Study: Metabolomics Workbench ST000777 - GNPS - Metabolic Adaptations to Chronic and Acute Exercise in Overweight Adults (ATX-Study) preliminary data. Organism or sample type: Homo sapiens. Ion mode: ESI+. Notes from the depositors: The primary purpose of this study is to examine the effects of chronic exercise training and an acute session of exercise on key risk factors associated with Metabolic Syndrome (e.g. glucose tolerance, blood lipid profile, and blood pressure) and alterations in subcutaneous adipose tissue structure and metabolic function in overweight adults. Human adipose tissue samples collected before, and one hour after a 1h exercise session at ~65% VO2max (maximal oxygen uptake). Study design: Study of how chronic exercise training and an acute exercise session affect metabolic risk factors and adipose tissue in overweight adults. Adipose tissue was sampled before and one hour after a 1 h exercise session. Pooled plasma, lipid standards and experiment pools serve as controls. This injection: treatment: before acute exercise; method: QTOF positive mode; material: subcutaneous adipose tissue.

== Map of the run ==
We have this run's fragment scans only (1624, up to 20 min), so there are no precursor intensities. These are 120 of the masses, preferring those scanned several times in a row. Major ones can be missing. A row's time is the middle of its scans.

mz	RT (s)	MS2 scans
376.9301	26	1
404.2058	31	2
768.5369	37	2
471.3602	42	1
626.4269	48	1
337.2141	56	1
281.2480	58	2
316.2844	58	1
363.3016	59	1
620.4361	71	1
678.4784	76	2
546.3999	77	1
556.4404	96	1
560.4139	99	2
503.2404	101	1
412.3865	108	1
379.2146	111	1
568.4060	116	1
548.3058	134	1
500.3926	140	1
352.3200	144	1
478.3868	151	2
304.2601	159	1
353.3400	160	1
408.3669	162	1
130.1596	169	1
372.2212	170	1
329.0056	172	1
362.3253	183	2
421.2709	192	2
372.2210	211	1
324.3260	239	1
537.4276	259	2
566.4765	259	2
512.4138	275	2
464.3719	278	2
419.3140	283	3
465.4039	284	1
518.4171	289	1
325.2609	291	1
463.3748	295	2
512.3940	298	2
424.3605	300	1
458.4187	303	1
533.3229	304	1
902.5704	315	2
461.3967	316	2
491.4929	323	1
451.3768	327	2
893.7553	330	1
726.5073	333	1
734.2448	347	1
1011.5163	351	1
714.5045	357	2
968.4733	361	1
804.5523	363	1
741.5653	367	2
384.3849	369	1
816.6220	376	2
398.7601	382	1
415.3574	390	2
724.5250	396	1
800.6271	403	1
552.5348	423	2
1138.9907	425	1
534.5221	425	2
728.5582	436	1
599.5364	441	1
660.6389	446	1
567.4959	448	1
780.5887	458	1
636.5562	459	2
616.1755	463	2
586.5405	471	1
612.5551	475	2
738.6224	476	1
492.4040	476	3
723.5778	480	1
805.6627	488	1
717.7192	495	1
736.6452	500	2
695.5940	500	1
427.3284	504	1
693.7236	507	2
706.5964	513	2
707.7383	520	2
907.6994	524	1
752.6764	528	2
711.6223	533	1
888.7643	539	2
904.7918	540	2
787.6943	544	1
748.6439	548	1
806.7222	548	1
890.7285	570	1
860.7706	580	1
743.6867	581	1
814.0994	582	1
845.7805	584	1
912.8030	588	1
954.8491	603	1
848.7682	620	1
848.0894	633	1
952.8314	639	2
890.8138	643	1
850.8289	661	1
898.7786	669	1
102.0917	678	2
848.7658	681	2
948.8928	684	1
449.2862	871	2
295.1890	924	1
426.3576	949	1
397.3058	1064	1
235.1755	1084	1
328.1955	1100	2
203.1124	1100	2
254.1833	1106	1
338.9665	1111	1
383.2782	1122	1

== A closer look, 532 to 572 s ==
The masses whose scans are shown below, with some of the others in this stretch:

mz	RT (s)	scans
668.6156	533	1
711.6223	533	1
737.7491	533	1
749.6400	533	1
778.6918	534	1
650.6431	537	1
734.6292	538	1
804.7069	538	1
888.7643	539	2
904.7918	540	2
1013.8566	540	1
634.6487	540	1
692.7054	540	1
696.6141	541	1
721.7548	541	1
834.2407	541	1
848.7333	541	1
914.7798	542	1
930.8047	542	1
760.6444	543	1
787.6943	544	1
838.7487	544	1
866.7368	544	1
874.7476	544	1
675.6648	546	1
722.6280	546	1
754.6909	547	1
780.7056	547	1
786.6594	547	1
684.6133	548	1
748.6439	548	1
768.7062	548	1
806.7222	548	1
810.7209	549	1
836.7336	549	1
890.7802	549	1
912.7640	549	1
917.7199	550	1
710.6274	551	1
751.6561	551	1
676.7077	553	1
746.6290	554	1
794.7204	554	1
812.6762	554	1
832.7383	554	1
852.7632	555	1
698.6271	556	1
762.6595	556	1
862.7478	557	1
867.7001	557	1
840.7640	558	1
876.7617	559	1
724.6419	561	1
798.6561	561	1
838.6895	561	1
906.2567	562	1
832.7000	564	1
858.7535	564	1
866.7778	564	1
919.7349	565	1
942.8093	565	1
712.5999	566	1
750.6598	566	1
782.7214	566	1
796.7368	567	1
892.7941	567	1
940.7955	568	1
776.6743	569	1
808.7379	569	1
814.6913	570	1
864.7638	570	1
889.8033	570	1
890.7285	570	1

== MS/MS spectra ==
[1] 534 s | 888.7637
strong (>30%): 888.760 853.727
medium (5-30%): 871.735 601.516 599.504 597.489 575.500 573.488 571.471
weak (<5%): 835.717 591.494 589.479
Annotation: Ion C55H102NO7+, likely [M+NH4]+ of C55H98O7; structure open. (p = 0.88) Likely class: Glycerolipids.

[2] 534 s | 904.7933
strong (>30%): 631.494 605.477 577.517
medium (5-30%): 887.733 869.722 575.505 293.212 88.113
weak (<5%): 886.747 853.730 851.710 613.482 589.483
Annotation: Ion formula probably C56H106NO7+. (p = 0.57)

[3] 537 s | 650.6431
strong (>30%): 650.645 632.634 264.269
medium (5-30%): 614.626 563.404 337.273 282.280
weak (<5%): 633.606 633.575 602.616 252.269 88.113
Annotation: [M+H]+ of Cer 18:1;O2/24:0, C42H83NO3 (rule-based lipid annotation). Double-bond positions are not determined.

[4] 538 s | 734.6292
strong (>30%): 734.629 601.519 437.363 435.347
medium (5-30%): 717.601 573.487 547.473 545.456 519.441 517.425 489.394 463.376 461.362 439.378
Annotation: [M+NH4]+ of TG 42:3, C45H80O6 (rule-based lipid annotation).

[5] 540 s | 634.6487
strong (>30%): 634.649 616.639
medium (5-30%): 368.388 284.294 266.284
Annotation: Ion formula C42H84NO2+; adduct and structure open. (p = 1.00)

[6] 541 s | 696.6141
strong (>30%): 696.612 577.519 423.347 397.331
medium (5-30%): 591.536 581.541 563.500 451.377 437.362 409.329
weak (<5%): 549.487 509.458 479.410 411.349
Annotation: Lipid: TG 39:1 (C42H78O6, [M+NH4]+).

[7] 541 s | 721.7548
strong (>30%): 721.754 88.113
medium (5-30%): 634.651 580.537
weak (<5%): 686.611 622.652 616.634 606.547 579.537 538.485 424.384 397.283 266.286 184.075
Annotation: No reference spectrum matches. Ranked ion formulas (unconfirmed): C47H97N2O2+ 0.36. Low-mass fragments fit 88.113 C5H14N+.

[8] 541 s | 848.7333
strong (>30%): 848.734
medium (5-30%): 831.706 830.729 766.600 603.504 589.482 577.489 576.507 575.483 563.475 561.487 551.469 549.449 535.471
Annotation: Ion formula probably C52H98NO7+. (p = 0.55)

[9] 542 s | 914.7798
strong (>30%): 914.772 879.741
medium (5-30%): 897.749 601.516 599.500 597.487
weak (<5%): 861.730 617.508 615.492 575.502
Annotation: [M+NH4]+ of C57H100O7. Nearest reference: TG 54:5;O; the fit is partial.

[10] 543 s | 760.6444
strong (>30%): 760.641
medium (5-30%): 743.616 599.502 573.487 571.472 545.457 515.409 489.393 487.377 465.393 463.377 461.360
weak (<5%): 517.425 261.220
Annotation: [M+NH4]+ of TG 44:4, C47H82O6 (rule-based lipid annotation). Sum composition; the individual chains are not resolved.

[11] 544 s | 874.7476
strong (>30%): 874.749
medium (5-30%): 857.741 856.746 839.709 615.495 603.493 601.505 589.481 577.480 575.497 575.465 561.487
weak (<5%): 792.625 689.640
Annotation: Ion formula probably C54H100NO7+. (p = 0.56)

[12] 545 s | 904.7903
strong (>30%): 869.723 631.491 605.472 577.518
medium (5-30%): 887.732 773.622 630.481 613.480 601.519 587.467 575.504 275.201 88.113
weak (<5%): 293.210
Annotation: Ion formula probably C56H106NO7+.

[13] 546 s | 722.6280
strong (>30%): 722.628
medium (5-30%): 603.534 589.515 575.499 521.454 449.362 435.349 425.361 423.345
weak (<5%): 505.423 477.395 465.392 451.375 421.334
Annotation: Lipid: TG 41:2 (C44H80O6, [M+NH4]+).

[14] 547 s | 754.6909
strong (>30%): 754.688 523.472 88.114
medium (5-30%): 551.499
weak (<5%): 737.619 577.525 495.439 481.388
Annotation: Ion formula C46H92NO6+; adduct and structure open. A better scan would help confirm this.

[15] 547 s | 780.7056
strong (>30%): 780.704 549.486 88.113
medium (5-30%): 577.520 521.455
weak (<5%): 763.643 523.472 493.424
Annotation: Ion formula C48H94NO6+; adduct and structure open. (p = 0.97)

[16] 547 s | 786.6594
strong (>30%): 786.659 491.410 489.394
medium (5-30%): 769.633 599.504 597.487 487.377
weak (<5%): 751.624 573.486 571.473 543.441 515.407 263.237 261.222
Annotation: Level 3: TG 46:5 | C49H84O6 | [M+NH4]+.

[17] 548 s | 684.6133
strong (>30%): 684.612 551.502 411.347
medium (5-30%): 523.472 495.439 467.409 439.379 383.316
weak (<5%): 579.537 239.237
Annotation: Level 3: TG 38:0 | C41H78O6 | [M+NH4]+.

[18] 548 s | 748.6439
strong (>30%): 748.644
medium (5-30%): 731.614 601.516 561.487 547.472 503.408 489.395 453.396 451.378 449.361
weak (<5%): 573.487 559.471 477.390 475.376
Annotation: [M+NH4]+ of TG 43:3, C46H82O6 (rule-based lipid annotation). Only the total of carbons and double bonds is known.

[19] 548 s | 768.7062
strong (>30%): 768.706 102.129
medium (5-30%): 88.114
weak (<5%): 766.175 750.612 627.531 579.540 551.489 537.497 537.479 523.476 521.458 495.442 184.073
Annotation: Ion formula C47H94NO6+; adduct and structure open. (p = 0.97)

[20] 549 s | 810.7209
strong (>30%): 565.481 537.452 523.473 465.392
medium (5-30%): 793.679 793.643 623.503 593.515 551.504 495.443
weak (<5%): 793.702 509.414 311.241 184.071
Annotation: Ion formula probably C49H96NO7+.

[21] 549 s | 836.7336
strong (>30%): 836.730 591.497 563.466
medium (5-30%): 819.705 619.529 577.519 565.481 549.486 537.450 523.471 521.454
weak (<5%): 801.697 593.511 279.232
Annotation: Ion C51H98NO7+, likely [M+NH4]+ of C51H94O7; structure open. (p = 0.99)

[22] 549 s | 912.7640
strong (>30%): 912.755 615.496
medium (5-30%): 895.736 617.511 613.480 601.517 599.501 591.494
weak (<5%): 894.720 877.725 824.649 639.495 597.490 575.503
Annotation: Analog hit: TG 53:5 | [M+NH4]+ | delta +27.9949 | +CO. Formula C57H98O7, [M+NH4]+. The link is tentative.

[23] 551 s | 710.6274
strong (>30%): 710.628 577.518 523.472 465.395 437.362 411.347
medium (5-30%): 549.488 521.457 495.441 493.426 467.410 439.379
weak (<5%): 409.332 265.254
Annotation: triacylglycerol; TG 40:1; C43H80O6; [M+NH4]+.

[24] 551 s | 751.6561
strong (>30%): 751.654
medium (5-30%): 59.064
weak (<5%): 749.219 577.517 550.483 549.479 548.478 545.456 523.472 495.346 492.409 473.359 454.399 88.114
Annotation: Ion formula C45H87N2O6+; adduct and structure open. Another ion of the same compound would help confirm this.

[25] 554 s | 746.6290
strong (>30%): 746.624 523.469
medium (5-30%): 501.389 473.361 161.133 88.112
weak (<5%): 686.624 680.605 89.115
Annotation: Ion formula probably C46H84NO6+.

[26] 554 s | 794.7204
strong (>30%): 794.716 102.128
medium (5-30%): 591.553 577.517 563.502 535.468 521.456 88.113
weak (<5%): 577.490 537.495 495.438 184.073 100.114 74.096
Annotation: Ion formula C49H96NO6+; adduct and structure open. (p = 0.99)

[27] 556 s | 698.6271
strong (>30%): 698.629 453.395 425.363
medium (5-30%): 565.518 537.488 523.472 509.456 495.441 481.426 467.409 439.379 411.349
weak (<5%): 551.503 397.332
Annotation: Lipid: TG 39:0 (C42H80O6, [M+NH4]+).

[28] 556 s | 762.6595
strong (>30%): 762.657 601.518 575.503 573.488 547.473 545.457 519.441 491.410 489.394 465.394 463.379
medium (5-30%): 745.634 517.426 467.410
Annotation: [M+NH4]+ of TG 44:3, C47H84O6 (rule-based lipid annotation).

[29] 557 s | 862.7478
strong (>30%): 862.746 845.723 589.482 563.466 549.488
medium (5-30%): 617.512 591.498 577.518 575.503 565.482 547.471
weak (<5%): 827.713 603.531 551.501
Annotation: Ion C53H100NO7+, likely [M+NH4]+ of C53H96O7; structure open. (p = 0.99)

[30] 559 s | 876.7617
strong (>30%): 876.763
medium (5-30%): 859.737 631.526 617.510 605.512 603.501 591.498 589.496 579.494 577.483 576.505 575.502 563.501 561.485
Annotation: Ion formula C54H102NO7+; adduct and structure open. (p = 0.95)

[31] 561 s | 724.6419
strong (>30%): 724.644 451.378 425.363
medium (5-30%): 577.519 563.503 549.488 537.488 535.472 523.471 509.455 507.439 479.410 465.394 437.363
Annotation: Level 3: TG 41:1 | C44H82O6 | [M+NH4]+. Only the total of carbons and double bonds is known.

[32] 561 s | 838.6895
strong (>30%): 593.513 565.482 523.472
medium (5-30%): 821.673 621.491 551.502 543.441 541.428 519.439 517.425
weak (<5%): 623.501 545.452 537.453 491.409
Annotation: Lipid: TG 50:7 (C53H88O6, [M+NH4]+).

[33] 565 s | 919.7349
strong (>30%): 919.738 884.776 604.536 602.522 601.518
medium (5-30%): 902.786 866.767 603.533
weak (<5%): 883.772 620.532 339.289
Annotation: Ion formula C57H100NaO7+; adduct and structure open. (p = 0.97) Likely class: Glycerolipids. Another ion of the same compound would help confirm this.

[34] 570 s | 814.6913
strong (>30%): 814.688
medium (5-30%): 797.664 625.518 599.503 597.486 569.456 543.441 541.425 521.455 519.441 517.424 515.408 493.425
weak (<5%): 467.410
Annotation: [M+NH4]+ of TG 48:5, C51H88O6 (rule-based lipid annotation). Only the total of carbons and double bonds is known.

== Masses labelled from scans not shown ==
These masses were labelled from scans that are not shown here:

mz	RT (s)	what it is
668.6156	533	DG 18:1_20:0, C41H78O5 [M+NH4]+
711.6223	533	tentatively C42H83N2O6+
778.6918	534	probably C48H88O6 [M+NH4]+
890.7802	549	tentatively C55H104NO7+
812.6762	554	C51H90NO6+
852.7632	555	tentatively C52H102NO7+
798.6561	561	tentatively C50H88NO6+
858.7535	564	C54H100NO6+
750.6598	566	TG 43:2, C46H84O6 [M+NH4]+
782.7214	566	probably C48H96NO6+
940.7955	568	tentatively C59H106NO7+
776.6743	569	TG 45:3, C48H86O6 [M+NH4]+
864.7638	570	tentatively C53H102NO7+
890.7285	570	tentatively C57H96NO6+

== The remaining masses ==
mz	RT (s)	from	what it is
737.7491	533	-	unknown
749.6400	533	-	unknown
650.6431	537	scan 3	Cer 18:1;O2/24:0, C42H83NO3 [M+H]+
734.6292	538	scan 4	TG 42:3, C45H80O6 [M+NH4]+
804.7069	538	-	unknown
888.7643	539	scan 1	probably C55H98O7 [M+NH4]+
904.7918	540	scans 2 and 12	tentatively C56H106NO7+
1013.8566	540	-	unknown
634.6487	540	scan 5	C42H84NO2+
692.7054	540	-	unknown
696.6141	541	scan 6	TG 39:1, C42H78O6 [M+NH4]+
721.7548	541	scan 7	unknown
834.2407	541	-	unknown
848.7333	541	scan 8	tentatively C52H98NO7+
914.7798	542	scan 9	tentatively TG 54:5;O or an isomer, C57H100O7 [M+NH4]+
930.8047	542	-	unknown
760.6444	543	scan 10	TG 44:4, C47H82O6 [M+NH4]+
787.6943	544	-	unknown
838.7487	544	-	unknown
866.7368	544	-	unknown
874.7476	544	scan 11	tentatively C54H100NO7+
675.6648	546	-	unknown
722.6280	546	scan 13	TG 41:2, C44H80O6 [M+NH4]+
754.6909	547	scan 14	probably C46H92NO6+
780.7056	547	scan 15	C48H94NO6+
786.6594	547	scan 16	TG 46:5, C49H84O6 [M+NH4]+
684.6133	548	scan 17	TG 38:0, C41H78O6 [M+NH4]+
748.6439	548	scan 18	TG 43:3, C46H82O6 [M+NH4]+
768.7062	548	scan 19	C47H94NO6+
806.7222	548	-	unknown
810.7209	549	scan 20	tentatively C49H96NO7+
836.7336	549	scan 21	probably C51H94O7 [M+NH4]+
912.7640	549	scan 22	probably C57H98O7 [M+NH4]+
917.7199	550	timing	probably [M+Na]+ of the molecule that gives 912.7640 (C57H98O7)
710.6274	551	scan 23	TG 40:1, C43H80O6 [M+NH4]+
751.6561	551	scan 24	probably C45H87N2O6+
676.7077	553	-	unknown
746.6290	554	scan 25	tentatively C46H84NO6+
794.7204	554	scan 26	C49H96NO6+
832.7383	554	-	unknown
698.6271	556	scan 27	TG 39:0, C42H80O6 [M+NH4]+
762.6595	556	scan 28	TG 44:3, C47H84O6 [M+NH4]+
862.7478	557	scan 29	probably C53H96O7 [M+NH4]+
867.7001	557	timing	probably [M+Na]+ of the molecule that gives 862.7478 (C53H96O7)
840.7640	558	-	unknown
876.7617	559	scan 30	C54H102NO7+
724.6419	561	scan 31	TG 41:1, C44H82O6 [M+NH4]+
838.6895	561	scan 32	TG 50:7, C53H88O6 [M+NH4]+
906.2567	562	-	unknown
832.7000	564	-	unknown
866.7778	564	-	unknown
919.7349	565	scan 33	probably C57H100NaO7+
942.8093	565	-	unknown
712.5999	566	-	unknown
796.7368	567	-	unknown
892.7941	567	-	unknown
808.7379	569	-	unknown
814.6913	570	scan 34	TG 48:5, C51H88O6 [M+NH4]+
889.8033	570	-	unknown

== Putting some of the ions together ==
- At 549 s, 2 masses probably come from one molecule, C57H98O7: 912.7640 [M+NH4]+ and 917.7199 [M+Na]+.
- At 557 s, 2 masses probably come from one molecule, C53H96O7: 862.7478 [M+NH4]+ and 867.7001 [M+Na]+.